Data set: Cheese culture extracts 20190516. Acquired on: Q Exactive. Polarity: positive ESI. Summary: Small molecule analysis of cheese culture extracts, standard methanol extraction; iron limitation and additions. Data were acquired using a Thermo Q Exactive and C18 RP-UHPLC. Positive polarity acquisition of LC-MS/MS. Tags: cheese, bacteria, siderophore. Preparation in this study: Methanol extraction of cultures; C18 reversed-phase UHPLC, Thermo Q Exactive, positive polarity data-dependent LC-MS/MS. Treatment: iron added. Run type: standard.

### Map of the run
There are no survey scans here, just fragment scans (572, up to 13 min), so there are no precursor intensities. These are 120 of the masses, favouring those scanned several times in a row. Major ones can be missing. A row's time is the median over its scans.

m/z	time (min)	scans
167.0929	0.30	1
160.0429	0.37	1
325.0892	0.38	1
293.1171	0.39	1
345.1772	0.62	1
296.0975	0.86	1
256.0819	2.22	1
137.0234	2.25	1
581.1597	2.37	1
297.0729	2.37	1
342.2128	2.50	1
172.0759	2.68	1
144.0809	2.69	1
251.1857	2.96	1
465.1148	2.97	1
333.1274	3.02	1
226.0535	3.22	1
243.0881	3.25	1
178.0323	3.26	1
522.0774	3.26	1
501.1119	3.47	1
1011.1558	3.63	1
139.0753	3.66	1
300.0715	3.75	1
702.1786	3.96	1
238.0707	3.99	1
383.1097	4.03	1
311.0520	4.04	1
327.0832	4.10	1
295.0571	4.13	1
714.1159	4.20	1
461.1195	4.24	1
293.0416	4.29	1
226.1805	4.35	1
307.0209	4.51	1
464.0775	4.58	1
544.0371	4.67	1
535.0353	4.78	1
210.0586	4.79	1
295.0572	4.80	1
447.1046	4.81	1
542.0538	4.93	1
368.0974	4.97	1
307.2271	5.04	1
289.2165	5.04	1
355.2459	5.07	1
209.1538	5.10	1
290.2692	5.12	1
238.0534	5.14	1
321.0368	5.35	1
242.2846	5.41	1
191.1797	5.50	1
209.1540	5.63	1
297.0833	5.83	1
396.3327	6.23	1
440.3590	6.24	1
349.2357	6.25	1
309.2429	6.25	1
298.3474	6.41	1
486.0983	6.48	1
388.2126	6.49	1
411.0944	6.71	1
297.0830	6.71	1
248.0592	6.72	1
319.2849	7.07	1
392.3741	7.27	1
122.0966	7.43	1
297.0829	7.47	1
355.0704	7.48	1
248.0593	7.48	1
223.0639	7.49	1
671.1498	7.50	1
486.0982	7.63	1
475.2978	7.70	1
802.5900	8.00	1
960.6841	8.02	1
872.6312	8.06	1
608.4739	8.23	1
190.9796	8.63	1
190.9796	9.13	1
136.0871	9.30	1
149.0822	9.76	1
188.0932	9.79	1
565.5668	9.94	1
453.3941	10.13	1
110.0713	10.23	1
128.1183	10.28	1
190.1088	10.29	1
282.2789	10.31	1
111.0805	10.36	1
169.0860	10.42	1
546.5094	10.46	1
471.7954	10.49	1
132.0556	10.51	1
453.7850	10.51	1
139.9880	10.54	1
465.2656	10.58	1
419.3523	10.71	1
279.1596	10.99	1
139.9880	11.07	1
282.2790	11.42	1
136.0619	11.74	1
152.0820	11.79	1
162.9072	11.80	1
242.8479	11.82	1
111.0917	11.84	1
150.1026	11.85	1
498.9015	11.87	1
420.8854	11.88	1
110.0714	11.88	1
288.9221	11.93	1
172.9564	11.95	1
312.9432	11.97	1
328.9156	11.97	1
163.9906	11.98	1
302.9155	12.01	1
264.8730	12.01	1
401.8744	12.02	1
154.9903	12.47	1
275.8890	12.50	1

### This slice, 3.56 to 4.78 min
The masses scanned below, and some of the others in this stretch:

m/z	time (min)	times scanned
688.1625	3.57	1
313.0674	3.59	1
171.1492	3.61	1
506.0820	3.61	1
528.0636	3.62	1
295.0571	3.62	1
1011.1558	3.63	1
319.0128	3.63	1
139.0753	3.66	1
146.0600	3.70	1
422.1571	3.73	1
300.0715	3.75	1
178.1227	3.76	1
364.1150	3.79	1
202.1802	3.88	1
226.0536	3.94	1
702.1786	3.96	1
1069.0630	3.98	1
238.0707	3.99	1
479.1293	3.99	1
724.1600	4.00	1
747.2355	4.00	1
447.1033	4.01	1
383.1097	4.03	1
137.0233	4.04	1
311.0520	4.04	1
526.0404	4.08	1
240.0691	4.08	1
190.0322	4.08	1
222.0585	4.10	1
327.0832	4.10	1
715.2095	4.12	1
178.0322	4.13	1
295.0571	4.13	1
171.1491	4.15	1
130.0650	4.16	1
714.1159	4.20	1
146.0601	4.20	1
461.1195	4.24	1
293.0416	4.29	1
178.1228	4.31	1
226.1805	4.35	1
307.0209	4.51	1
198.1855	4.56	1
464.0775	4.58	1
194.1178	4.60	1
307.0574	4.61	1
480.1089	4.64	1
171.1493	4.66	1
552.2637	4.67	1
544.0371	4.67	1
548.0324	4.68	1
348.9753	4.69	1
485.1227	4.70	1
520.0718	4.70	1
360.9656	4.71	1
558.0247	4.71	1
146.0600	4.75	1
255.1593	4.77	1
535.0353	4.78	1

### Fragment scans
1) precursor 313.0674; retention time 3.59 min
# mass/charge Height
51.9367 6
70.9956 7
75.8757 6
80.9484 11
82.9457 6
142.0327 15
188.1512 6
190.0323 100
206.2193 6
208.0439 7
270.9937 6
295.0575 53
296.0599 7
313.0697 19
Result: C13H17N2O3S2+; most likely C13H16N2O3S2 as [M+H]+. No structure assigned. Estimated probability 0.94.
Chance of each structure for C13H16N2O3S2 [M+H]+:
- Oc1ccccc1C1=NC(C2NC(C(O)O)CS2)CS1 (in silico) (18%)
- other (82%)
Fragment ions:
- m/z 70.9956 C3H3S+
- m/z 142.0327 C6H8NOS+ (loss of C7H9NO2S)
- m/z 190.0323 C10H8NOS+ (loss of C3H9NO2S)
- m/z 208.0439 C10H10NO2S+ (loss of C3H7NOS)
- m/z 295.0575 C13H15N2O2S2+ (loss of H2O)
- m/z 313.0697 C13H17N2O3S2+ (precursor)

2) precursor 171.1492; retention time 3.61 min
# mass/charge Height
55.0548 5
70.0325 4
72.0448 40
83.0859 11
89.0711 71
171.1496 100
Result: C9H19N2O+; most likely C9H18N2O as [M+H]+. No structure assigned. Estimated probability 0.90.
Chance of each structure for C9H18N2O [M+H]+:
- 3-Cyclohexyl-1,1-dimethylurea, CN(C)C(=O)NC1CCCCC1 (14%)
- other (86%)
Fragment ions:
- m/z 55.0548 C4H7+ (loss of C5H12N2O)
- m/z 72.0448 C3H6NO+ (loss of C6H13N)
- m/z 83.0859 C6H11+ (loss of C3H8N2O)
- m/z 89.0711 C3H9N2O+ (loss of C6H10)
- m/z 171.1496 C9H19N2O+ (precursor)

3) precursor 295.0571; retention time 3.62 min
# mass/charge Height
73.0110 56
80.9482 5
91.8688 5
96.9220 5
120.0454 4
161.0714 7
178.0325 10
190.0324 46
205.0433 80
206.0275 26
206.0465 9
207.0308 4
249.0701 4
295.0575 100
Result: Best ion formula, uncertain: C13H15N2O2S2+. Estimated probability 0.70.
Fragment ions:
- m/z 73.0110 C3H5S+
- m/z 120.0454 C7H6NO+ (loss of C6H9NOS2)
- m/z 161.0714 C9H9N2O+ (loss of C4H6OS2)
- m/z 178.0325 C9H8NOS+ (loss of C4H7NOS)
- m/z 190.0324 C10H8NOS+ (loss of C3H7NOS)
- m/z 205.0433 C10H9N2OS+ (loss of C3H6OS)
- m/z 206.0275 C10H8NO2S+ (loss of C3H7NS)
- m/z 249.0701 C12H13N2O2S+ (loss of CH2S)
- m/z 295.0575 C13H15N2O2S2+ (precursor)

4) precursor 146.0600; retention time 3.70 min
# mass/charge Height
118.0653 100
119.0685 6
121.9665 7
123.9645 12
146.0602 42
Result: Composition C9H8NO+; not identified further. Estimated probability 1.00.
Fragment ions:
- m/z 118.0653 C8H8N+ (loss of CO)
- m/z 146.0602 C9H8NO+ (precursor)

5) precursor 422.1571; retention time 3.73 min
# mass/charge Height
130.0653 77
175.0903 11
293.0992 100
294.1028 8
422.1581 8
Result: Formula candidates: C20H28N3O3S2+ 0.72. If right, neutral C20H27N3O3S2, [M+H]+. If C20H28N3O3S2+: assigned ions: 175.0903 C7H15N2OS+, 130.0653 C9H8N+. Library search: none.

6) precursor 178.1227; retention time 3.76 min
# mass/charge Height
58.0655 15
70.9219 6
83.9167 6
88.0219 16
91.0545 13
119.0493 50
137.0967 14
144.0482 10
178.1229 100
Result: Composition C11H16NO+; not identified further. Estimated probability 1.00.
Fragment ions:
- m/z 58.0655 C3H8N+ (loss of C8H8O)
- m/z 91.0545 C7H7+ (loss of C4H9NO)
- m/z 119.0493 C8H7O+ (loss of C3H9N)
- m/z 137.0967 C9H13O+ (loss of C2H3N)
- m/z 178.1229 C11H16NO+ (precursor)

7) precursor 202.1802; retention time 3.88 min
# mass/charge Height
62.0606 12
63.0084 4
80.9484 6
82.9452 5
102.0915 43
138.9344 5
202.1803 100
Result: [M+H]+ of C11H23NO2; a weak lead is 4-Hydroxy-1-(2-hydroxyethyl)-2,2,6,6-tetramethylpiperidine, CC1(C)CC(O)CC(C)(C)N1CCO or something close to it. Estimated probability 0.51.
Chance of each structure for C11H23NO2 [M+H]+:
- 4-Hydroxy-1-(2-hydroxyethyl)-2,2,6,6-tetramethylpiperidine, CC1(C)CC(O)CC(C)(C)N1CCO (38%)
- 1-(2-hydroxyethyl)-2,2,5,6-tetramethylpiperidin-4-ol, CC1C(O)CC(C)(C)N(CCO)C1C (4%)
- 1-(2-hydroxyethyl)-2,2,5,5-tetramethylpiperidin-4-ol, CC1(C)CN(CCO)C(C)(C)CC1O (4%)
- other (54%)
Fragment ions:
- m/z 62.0606 C2H8NO+ (loss of C9H16O)
- m/z 102.0915 C5H12NO+ (loss of C6H12O)
- m/z 202.1803 C11H24NO2+ (precursor)

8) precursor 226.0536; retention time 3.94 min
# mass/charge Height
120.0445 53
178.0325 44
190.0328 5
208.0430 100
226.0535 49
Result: C10H12NO3S+; most likely C10H11NO3S as [M+H]+. No structure assigned. Estimated probability 0.96.
Chance of each structure for C10H11NO3S [M+H]+:
- OCC1N=C(c2ccccc2O)SC1O (in silico) (5%)
- Oc1ccccc1C1=NC(C(O)O)CS1 (in silico) (4%)
- OCC1(O)CSC(c2ccccc2O)=N1 (in silico) (3%)
- other (88%)
Fragment ions:
- m/z 120.0445 C7H6NO+ (loss of C3H6O2S)
- m/z 178.0325 C9H8NOS+ (loss of CH4O2)
- m/z 190.0328 C10H8NOS+ (loss of 2 H2O)
- m/z 208.0430 C10H10NO2S+ (loss of H2O)
- m/z 226.0535 C10H12NO3S+ (precursor)

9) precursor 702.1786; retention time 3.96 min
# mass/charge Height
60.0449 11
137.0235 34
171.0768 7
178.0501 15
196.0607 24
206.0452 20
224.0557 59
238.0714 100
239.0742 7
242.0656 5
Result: Composition C31H32N3O16+; not identified further. Estimated probability 0.97.
Fragment ions:
- m/z 60.0449 C2H6NO+
- m/z 137.0235 C7H5O3+
- m/z 171.0768 C7H11N2O3+
- m/z 178.0501 C9H8NO3+
- m/z 196.0607 C9H10NO4+
- m/z 206.0452 C10H8NO4+
- m/z 224.0557 C10H10NO5+
- m/z 238.0714 C11H12NO5+
- m/z 242.0656 C10H12NO6+

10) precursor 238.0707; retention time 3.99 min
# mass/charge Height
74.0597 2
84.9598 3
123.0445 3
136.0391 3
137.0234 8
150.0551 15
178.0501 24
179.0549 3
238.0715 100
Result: C11H12NO5+; most likely C11H11NO5 as [M+H]+. No structure assigned. Estimated probability 0.93.
Chance of each structure for C11H11NO5 [M+H]+:
- COC(=O)C1COC(c2cccc(O)c2O)=N1 (in silico) (10%)
- COC(=O)C1COC(c2ccc(O)cc2O)=N1 (in silico) (3%)
- other (87%)
Fragment ions:
- m/z 74.0597 C3H8NO+ (loss of C8H4O4)
- m/z 123.0445 C7H7O2+ (loss of C4H5NO3)
- m/z 136.0391 C7H6NO2+ (loss of C4H6O3)
- m/z 137.0234 C7H5O3+ (loss of C4H7NO2)
- m/z 150.0551 C8H8NO2+ (loss of C3H4O3)
- m/z 178.0501 C9H8NO3+ (loss of C2H4O2)
- m/z 238.0715 C11H12NO5+ (precursor)

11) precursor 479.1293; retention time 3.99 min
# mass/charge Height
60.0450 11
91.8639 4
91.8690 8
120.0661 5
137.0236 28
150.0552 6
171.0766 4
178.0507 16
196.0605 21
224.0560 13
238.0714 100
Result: Composition C21H23N2O11+; not identified further. Estimated probability 1.00. Class: Peptidomimetics.
Fragment ions:
- m/z 60.0450 C2H6NO+
- m/z 120.0661 C4H10NO3+
- m/z 137.0236 C7H5O3+
- m/z 150.0552 C8H8NO2+
- m/z 171.0766 C7H11N2O3+
- m/z 178.0507 C9H8NO3+
- m/z 196.0605 C9H10NO4+
- m/z 224.0560 C10H10NO5+
- m/z 238.0714 C11H12NO5+

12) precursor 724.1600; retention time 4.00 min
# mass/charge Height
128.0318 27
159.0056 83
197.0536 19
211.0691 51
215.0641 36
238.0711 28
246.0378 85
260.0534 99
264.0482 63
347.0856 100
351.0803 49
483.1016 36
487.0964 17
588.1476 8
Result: C31H31N3NaO16+; most likely C31H31N3O16 as [M+Na]+. No structure assigned. Estimated probability 0.99.
Chance of each structure for C31H31N3O16 [M+Na]+:
- COC(=O)C(COC(=O)C(COC(=O)C(CO)NC(=O)c1cccc(O)c1O)NC(=O)c1cccc(O)c1O)NC(=O)c1cccc(O)c1O (in silico) (9%)
- CC(OC(=O)C(COC(=O)C(CO)NC(=O)c1cccc(O)c1O)NC(=O)c1cccc(O)c1O)C(NC(=O)c1cccc(O)c1O)C(=O)O (in silico) (3%)
- other (88%)
Fragment ions:
- m/z 128.0318 C3H7NNaO3+
- m/z 159.0056 C7H4NaO3+
- m/z 197.0536 C6H10N2NaO4+
- m/z 211.0691 C7H12N2NaO4+
- m/z 215.0641 C6H12N2NaO5+
- m/z 238.0711 C11H12NO5+
- m/z 246.0378 C10H9NNaO5+
- m/z 260.0534 C11H11NNaO5+
- m/z 264.0482 C10H11NNaO6+
- m/z 483.1016 C21H20N2NaO10+
- m/z 487.0964 C20H20N2NaO11+

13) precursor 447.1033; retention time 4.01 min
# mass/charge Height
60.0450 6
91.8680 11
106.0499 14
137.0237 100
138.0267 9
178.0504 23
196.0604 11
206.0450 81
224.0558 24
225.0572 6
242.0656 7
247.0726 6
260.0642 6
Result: Best ion formula, uncertain: C20H19N2O10+. Estimated probability 0.81.
Fragment ions:
- m/z 60.0450 C2H6NO+
- m/z 106.0499 C3H8NO3+
- m/z 137.0237 C7H5O3+
- m/z 178.0504 C9H8NO3+
- m/z 196.0604 C9H10NO4+
- m/z 206.0450 C10H8NO4+
- m/z 224.0558 C10H10NO5+
- m/z 242.0656 C10H12NO6+
- m/z 247.0726 C12H11N2O4+

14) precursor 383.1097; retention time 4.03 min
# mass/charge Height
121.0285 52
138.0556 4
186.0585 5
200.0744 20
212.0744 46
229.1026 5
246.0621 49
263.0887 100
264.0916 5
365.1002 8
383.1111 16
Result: C17H23N2O4S2+; most likely C17H22N2O4S2 as [M+H]+. No structure assigned. Estimated probability 0.92.
Fragment ions:
- m/z 121.0285 C7H5O2+
- m/z 138.0556 C7H8NO2+
- m/z 186.0585 C8H12NO2S+ (loss of C9H11NO2S)
- m/z 200.0744 C9H14NO2S+ (loss of C8H9NO2S)
- m/z 212.0744 C10H14NO2S+ (loss of C7H9NO2S)
- m/z 246.0621 C10H16NO2S2+ (loss of C7H7NO2)
- m/z 263.0887 C10H19N2O2S2+ (loss of C7H4O2)
- m/z 365.1002 C17H21N2O3S2+ (loss of H2O)
- m/z 383.1111 C17H23N2O4S2+ (precursor)

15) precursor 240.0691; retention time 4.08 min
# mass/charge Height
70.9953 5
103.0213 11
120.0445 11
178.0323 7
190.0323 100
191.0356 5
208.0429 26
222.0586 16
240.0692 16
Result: C11H14NO3S+; most likely C11H13NO3S as [M+H]+. No structure assigned. Estimated probability 0.97.
Chance of each structure for C11H13NO3S [M+H]+:
- COC(O)C1CSC(c2ccccc2O)=N1 (in silico) (9%)
- COCC1(O)CSC(c2ccccc2O)=N1 (in silico) (4%)
- COC1(CO)CSC(c2ccccc2O)=N1 (in silico) (3%)
- COC1SC(c2ccccc2O)=NC1CO (in silico) (3%)
- other (81%)
Fragment ions:
- m/z 70.9953 C3H3S+ (loss of C8H11NO3)
- m/z 103.0213 C4H7OS+ (loss of C7H7NO2)
- m/z 120.0445 C7H6NO+ (loss of C4H8O2S)
- m/z 178.0323 C9H8NOS+ (loss of C2H6O2)
- m/z 190.0323 C10H8NOS+
- m/z 208.0429 C10H10NO2S+ (loss of CH4O)
- m/z 222.0586 C11H12NO2S+ (loss of H2O)
- m/z 240.0692 C11H14NO3S+ (precursor)

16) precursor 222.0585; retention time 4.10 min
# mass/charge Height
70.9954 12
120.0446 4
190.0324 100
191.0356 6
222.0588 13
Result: Appears at about the same time as scan 15, and together they fit one molecule, C11H13NO3S, as [M+H]+ there and [M+H-H2O]+ here. The ion is then C11H12NO2S+.
Fragment ions:
- m/z 70.9954 C3H3S+ (loss of C8H9NO2)
- m/z 120.0446 C7H6NO+ (loss of C4H6OS)
- m/z 190.0324 C10H8NOS+ (loss of CH4O)
- m/z 222.0588 C11H12NO2S+ (precursor)

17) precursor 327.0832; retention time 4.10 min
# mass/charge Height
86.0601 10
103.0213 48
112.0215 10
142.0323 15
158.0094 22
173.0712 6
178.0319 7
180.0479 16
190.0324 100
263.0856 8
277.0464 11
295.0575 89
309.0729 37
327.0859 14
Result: C14H19N2O3S2+; most likely C14H18N2O3S2 as [M+H]+. No structure assigned. Estimated probability 1.00.
Chance of each structure for C14H18N2O3S2 [M+H]+:
- COC(O)C1CSC(C2CSC(c3ccccc3O)=N2)N1 (in silico) (20%)
- other (80%)
Fragment ions:
- m/z 86.0601 C4H8NO+
- m/z 103.0213 C4H7OS+
- m/z 112.0215 C5H6NS+
- m/z 142.0323 C6H8NOS+ (loss of C8H11NO2S)
- m/z 158.0094 C6H8NS2+ (loss of C8H11NO3)
- m/z 173.0712 C10H9N2O+ (loss of C4H10O2S2)
- m/z 178.0319 C9H8NOS+ (loss of C5H11NO2S)
- m/z 180.0479 C9H10NOS+ (loss of C5H9NO2S)
- m/z 190.0324 C10H8NOS+ (loss of C4H11NO2S)
- m/z 263.0856 C13H15N2O2S+ (loss of CH4OS)
- m/z 277.0464 C13H13N2OS2+
- m/z 295.0575 C13H15N2O2S2+ (loss of CH4O)
- m/z 309.0729 C14H17N2O2S2+ (loss of H2O)
- m/z 327.0859 C14H19N2O3S2+ (precursor)

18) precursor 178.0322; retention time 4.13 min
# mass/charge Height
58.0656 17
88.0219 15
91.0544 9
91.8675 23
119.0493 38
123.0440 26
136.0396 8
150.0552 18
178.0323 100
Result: Best ion formula, uncertain: C9H8NOS+. May be an in-source fragment.

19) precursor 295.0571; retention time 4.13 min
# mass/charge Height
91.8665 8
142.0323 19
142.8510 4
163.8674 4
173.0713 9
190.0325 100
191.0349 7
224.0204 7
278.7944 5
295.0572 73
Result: Composition C13H15N2O2S2+; not identified further. May be an in-source fragment. Estimated probability 0.99.
Fragment ions:
- m/z 142.0323 C6H8NOS+ (loss of C7H7NOS)
- m/z 173.0713 C10H9N2O+ (loss of C3H6OS2)
- m/z 190.0325 C10H8NOS+ (loss of C3H7NOS)
- m/z 224.0204 C10H10NOS2+ (loss of C3H5NO)
- m/z 295.0572 C13H15N2O2S2+ (precursor)

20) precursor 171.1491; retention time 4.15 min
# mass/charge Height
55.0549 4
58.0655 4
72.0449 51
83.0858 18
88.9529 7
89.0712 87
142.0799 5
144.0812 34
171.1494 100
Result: C9H19N2O+; most likely C9H18N2O as [M+H]+. No structure assigned. Estimated probability 0.88.
Chance of each structure for C9H18N2O [M+H]+:
- 3-Cyclohexyl-1,1-dimethylurea, CN(C)C(=O)NC1CCCCC1 (14%)
- other (86%)
Fragment ions:
- m/z 55.0549 C4H7+ (loss of C5H12N2O)
- m/z 58.0655 C3H8N+ (loss of C6H11NO)
- m/z 72.0449 C3H6NO+ (loss of C6H13N)
- m/z 83.0858 C6H11+ (loss of C3H8N2O)
- m/z 89.0712 C3H9N2O+ (loss of C6H10)
- m/z 171.1494 C9H19N2O+ (precursor)

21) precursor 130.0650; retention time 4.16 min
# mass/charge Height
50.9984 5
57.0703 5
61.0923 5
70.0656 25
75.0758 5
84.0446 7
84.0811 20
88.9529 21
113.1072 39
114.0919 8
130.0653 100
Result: Best ion formula, uncertain: C9H8N+. The call may need more than this one scan.

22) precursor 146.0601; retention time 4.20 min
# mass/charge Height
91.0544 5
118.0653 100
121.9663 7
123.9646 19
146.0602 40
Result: Best ion formula, uncertain: C9H8NO+. The call may need more than this one scan. Estimated probability 0.75.
Fragment ions:
- m/z 91.0544 C7H7+ (loss of C2HNO)
- m/z 118.0653 C8H8N+ (loss of CO)
- m/z 146.0602 C9H8NO+ (precursor)

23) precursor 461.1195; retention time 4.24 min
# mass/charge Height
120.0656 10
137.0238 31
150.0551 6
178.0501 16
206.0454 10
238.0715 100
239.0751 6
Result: C21H21N2O10+; most likely C21H20N2O10 as [M+H]+. No structure assigned. Estimated probability 0.98.
Chance of each structure for C21H20N2O10 [M+H]+:
- C=C(NC(=O)c1cccc(O)c1O)C(=O)OCC(NC(=O)c1cccc(O)c1O)C(=O)OC (46%)
- O=C1CC(NC(=O)c2cccc(O)c2O)COC(=O)C(NC(=O)c2cccc(O)c2O)CO1 (in silico) (3%)
- other (51%)
Fragment ions:
- m/z 120.0656 C4H10NO3+
- m/z 137.0238 C7H5O3+
- m/z 150.0551 C8H8NO2+
- m/z 178.0501 C9H8NO3+
- m/z 206.0454 C10H8NO4+
- m/z 238.0715 C11H12NO5+

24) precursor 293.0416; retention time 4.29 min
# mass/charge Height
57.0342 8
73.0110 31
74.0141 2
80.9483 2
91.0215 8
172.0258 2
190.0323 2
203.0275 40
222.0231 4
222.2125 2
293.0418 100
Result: Formula candidates: C13H13N2O2S2+ 0.86. If right, neutral C13H12N2O2S2, [M+H]+. If C13H13N2O2S2+: fragments: 203.0275 C10H7N2OS+, 190.0323 C10H8NOS+, 172.0258 C7H10NS2+, 91.0215 C3H7OS+, 73.0110 C3H5S+, 57.0342 C3H5O+. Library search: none.

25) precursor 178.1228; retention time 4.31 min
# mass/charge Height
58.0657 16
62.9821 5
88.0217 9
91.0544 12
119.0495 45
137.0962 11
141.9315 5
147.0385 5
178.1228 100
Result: Composition C11H16NO+; not identified further. Estimated probability 1.00.
Chance of each structure for C11H16NO [M]+:
- (3-formylphenyl)methyl-trimethylazanium, C[N+](C)(C)Cc1cccc(C=O)c1 (17%)
- (2-formylphenyl)methyl-trimethylazanium, C[N+](C)(C)Cc1ccccc1C=O (17%)
- trimethyl(phenacyl)azanium, C[N+](C)(C)CC(=O)c1ccccc1 (16%)
- (4-formylphenyl)methyl-trimethylazanium, C[N+](C)(C)Cc1ccc(C=O)cc1 (4%)
- other (46%)
Fragment ions:
- m/z 58.0657 C3H8N+ (loss of C8H8O)
- m/z 91.0544 C7H7+ (loss of C4H9NO)
- m/z 119.0495 C8H7O+ (loss of C3H9N)
- m/z 137.0962 C9H13O+ (loss of C2H3N)
- m/z 178.1228 C11H16NO+ (precursor)

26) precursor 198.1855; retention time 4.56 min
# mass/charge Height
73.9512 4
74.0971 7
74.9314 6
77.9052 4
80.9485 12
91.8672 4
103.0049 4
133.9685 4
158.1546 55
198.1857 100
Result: C12H24NO+; most likely C12H23NO as [M+H]+. No structure assigned. Estimated probability 0.74.
Fragment ions:
- m/z 74.0971 C4H12N+ (loss of C8H12O)
- m/z 158.1546 C9H20NO+ (loss of C3H4)
- m/z 198.1857 C12H24NO+ (precursor)

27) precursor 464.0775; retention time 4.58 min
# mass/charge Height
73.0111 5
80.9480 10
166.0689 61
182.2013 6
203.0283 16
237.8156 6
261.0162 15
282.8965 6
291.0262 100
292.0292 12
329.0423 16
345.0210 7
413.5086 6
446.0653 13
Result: C20H22N3O4S3+; most likely C20H21N3O4S3 as [M+H]+. No structure assigned. Estimated probability 0.73.
Chance of each structure for C20H21N3O4S3 [M+H]+:
- CC(C1=NC(C)(C(=O)O)CS1)C(O)C1CSC(c2csc(-c3ccccc3O)n2)=N1 (in silico) (15%)
- other (85%)
Fragment ions:
- m/z 73.0111 C3H5S+
- m/z 166.0689 C9H12NS+
- m/z 203.0283 C10H7N2OS+
- m/z 291.0262 C13H11N2O2S2+ (loss of C7H11NO2S)
- m/z 329.0423 C16H13N2O2S2+ (loss of C4H9NO2S)
- m/z 446.0653 C20H20N3O3S3+ (loss of H2O)

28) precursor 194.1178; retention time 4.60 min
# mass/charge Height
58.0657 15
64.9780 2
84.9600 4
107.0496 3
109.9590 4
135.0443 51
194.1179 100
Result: Composition C11H16NO2+; not identified further. Estimated probability 1.00.
Chance of each structure for C11H16NO2 [M]+:
- (4-carboxyphenyl)methyl-trimethylazanium, C[N+](C)(C)Cc1ccc(C(=O)O)cc1 (31%)
- (3-carboxyphenyl)methyl-trimethylazanium, C[N+](C)(C)Cc1cccc(C(=O)O)c1 (5%)
- other (64%)
Fragment ions:
- m/z 58.0657 C3H8N+ (loss of C8H8O2)
- m/z 107.0496 C7H7O+ (loss of C4H9NO)
- m/z 135.0443 C8H7O2+ (loss of C3H9N)
- m/z 194.1179 C11H16NO2+ (precursor)

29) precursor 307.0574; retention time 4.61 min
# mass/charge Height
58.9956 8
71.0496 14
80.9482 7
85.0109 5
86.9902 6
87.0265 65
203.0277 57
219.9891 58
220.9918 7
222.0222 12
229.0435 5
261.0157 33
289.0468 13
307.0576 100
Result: C14H15N2O2S2+; most likely C14H14N2O2S2 as [M+H]+. No structure assigned. Estimated probability 0.91.
Fragment ions:
- m/z 58.9956 C2H3S+
- m/z 71.0496 C4H7O+
- m/z 85.0109 C4H5S+
- m/z 86.9902 C3H3OS+
- m/z 87.0265 C4H7S+
- m/z 203.0277 C10H7N2OS+ (loss of C4H8OS)
- m/z 219.9891 C10H6NOS2+ (loss of C4H9NO)
- m/z 229.0435 C12H9N2OS+ (loss of C2H6OS)
- m/z 261.0157 C12H9N2OS2+ (loss of C2H6O)
- m/z 289.0468 C14H13N2OS2+ (loss of H2O)
- m/z 307.0576 C14H15N2O2S2+ (precursor)

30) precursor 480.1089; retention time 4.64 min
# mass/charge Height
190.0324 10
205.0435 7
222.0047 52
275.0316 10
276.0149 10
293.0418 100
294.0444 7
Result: C21H26N3O4S3+; most likely C21H25N3O4S3 as [M+H]+. No structure assigned. Estimated probability 0.96.
Fragment ions:
- m/z 190.0324 C10H8NOS+
- m/z 205.0435 C10H9N2OS+
- m/z 222.0047 C10H8NOS2+
- m/z 275.0316 C13H11N2OS2+
- m/z 293.0418 C13H13N2O2S2+ (loss of C8H13NO2S)

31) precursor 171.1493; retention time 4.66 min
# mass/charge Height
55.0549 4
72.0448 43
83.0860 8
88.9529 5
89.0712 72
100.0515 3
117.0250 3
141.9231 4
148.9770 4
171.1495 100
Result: C9H19N2O+; most likely C9H18N2O as [M+H]+. No structure assigned. Estimated probability 0.90.
Chance of each structure for C9H18N2O [M+H]+:
- 3-Cyclohexyl-1,1-dimethylurea, CN(C)C(=O)NC1CCCCC1 (14%)
- other (86%)
Fragment ions:
- m/z 55.0549 C4H7+ (loss of C5H12N2O)
- m/z 72.0448 C3H6NO+ (loss of C6H13N)
- m/z 83.0860 C6H11+ (loss of C3H8N2O)
- m/z 89.0712 C3H9N2O+ (loss of C6H10)
- m/z 171.1495 C9H19N2O+ (precursor)

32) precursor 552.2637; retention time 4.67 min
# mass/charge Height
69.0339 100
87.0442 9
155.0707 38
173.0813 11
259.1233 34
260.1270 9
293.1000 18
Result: Likely CC(O)CC(=O)OC(C)CC(=O)OC(C)CC(=O)OC(C)CC(=O)OC(C)CC(=O)OC(C)CC(=O)O (C24H38O13, [M+NH4]+). Estimated probability 0.76. Class: Carboxylic acids and derivatives.
Chance of each structure for C24H38O13 [M+NH4]+:
- CC(O)CC(=O)OC(C)CC(=O)OC(C)CC(=O)OC(C)CC(=O)OC(C)CC(=O)OC(C)CC(=O)O (76%)
- other (24%)
Fragment ions:
- m/z 69.0339 C4H5O+
- m/z 87.0442 C4H7O2+
- m/z 155.0707 C8H11O3+
- m/z 173.0813 C8H13O4+

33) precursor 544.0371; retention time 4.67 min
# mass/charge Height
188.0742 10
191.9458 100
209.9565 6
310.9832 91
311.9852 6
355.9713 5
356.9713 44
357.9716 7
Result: Reads as inorganic or metal-containing ion. Estimated probability 0.80.

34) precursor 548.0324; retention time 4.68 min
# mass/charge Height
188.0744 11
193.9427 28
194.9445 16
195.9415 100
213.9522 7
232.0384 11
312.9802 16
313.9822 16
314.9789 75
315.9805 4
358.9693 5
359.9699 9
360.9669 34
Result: Reads as inorganic or metal-containing ion. Estimated probability 0.80.

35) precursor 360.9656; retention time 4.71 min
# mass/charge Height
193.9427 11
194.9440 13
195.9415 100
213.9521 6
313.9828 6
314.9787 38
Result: Reads as inorganic or metal-containing ion. Estimated probability 0.80.

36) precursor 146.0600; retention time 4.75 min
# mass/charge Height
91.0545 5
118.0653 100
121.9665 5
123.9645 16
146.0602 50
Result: Best ion formula, uncertain: C9H8NO+. The call may need more than this one scan. Estimated probability 0.84.
Fragment ions:
- m/z 91.0545 C7H7+ (loss of C2HNO)
- m/z 118.0653 C8H8N+ (loss of CO)
- m/z 146.0602 C9H8NO+ (precursor)

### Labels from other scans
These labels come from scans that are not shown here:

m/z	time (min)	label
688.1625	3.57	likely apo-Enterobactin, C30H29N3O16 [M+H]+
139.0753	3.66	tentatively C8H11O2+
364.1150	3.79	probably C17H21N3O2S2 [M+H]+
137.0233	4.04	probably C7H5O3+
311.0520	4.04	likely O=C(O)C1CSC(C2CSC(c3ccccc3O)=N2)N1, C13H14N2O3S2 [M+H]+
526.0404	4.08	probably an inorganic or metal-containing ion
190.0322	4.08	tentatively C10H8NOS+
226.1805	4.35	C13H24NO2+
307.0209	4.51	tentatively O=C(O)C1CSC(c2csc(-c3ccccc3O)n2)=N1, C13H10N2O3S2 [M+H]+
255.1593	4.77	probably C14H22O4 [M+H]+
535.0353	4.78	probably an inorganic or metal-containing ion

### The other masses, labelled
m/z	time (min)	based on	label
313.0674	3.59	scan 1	probably C13H16N2O3S2 [M+H]+
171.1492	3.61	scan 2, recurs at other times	probably C9H18N2O [M+H]+ (perhaps background, or a peak's tail)
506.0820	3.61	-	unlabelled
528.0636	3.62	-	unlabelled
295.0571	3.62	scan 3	tentatively C13H15N2O2S2+
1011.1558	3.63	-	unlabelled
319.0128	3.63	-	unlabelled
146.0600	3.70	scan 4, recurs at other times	C9H8NO+ (perhaps background, or a peak's tail)
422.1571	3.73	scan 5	unlabelled
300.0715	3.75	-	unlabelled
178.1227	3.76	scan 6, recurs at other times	C11H16NO+ (perhaps background, or a peak's tail)
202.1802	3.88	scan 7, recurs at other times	tentatively 4-Hydroxy-1-(2-hydroxyethyl)-2,2,6,6-tetramethylpiperidine or an isomer, C11H23NO2 [M+H]+, usually a lab contaminant (perhaps background, or a peak's tail)
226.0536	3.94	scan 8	probably C10H11NO3S [M+H]+
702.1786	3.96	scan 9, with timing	probably [M+H]+ of the molecule that gives 724.1600 (C31H31N3O16)
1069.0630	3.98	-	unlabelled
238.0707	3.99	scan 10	probably C11H11NO5 [M+H]+
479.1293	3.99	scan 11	C21H23N2O11+
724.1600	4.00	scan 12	probably C31H31N3O16 [M+Na]+
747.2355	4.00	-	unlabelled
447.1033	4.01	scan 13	tentatively C20H19N2O10+
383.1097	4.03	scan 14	probably C17H22N2O4S2 [M+H]+
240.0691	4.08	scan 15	probably C11H13NO3S [M+H]+
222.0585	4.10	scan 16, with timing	probably [M+H-H2O]+ of the molecule that gives 240.0691 (C11H13NO3S)
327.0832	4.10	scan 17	probably C14H18N2O3S2 [M+H]+
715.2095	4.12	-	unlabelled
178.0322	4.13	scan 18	tentatively C9H8NOS+
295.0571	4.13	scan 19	C13H15N2O2S2+
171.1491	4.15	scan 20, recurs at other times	probably C9H18N2O [M+H]+ (perhaps background, or a peak's tail)
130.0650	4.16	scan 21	tentatively C9H8N+
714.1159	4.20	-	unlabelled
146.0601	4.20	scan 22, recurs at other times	tentatively C9H8NO+ (perhaps background, or a peak's tail)
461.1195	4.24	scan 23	probably C21H20N2O10 [M+H]+
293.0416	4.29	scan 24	unlabelled
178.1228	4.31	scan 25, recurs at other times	C11H16NO+ (perhaps background, or a peak's tail)
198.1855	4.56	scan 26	probably C12H23NO [M+H]+
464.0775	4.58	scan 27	probably C20H21N3O4S3 [M+H]+
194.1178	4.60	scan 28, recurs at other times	C11H16NO2+ (perhaps background, or a peak's tail)
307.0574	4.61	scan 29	probably C14H14N2O2S2 [M+H]+
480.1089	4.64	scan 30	probably C21H25N3O4S3 [M+H]+
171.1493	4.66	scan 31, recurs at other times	probably C9H18N2O [M+H]+ (perhaps background, or a peak's tail)
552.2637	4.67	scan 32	likely CC(O)CC(=O)OC(C)CC(=O)OC(C)CC(=O)OC(C)CC(=O)OC(C)CC(=O)OC(C)CC(=O)O, C24H38O13 [M+NH4]+, usually a lab contaminant
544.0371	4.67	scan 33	probably an inorganic or metal-containing ion
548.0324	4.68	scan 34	probably an inorganic or metal-containing ion
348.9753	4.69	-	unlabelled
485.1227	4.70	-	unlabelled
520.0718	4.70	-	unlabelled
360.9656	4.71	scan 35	probably an inorganic or metal-containing ion
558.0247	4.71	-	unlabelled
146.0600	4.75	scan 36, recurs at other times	tentatively C9H8NO+ (perhaps background, or a peak's tail)

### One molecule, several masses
- At 4.00 min, 2 masses probably come from one molecule, C31H31N3O16: 724.1600 [M+Na]+ and 702.1786 [M+H]+.
- At 4.08 min, 2 masses probably come from one molecule, C11H13NO3S: 240.0691 [M+H]+ and 222.0585 [M+H-H2O]+.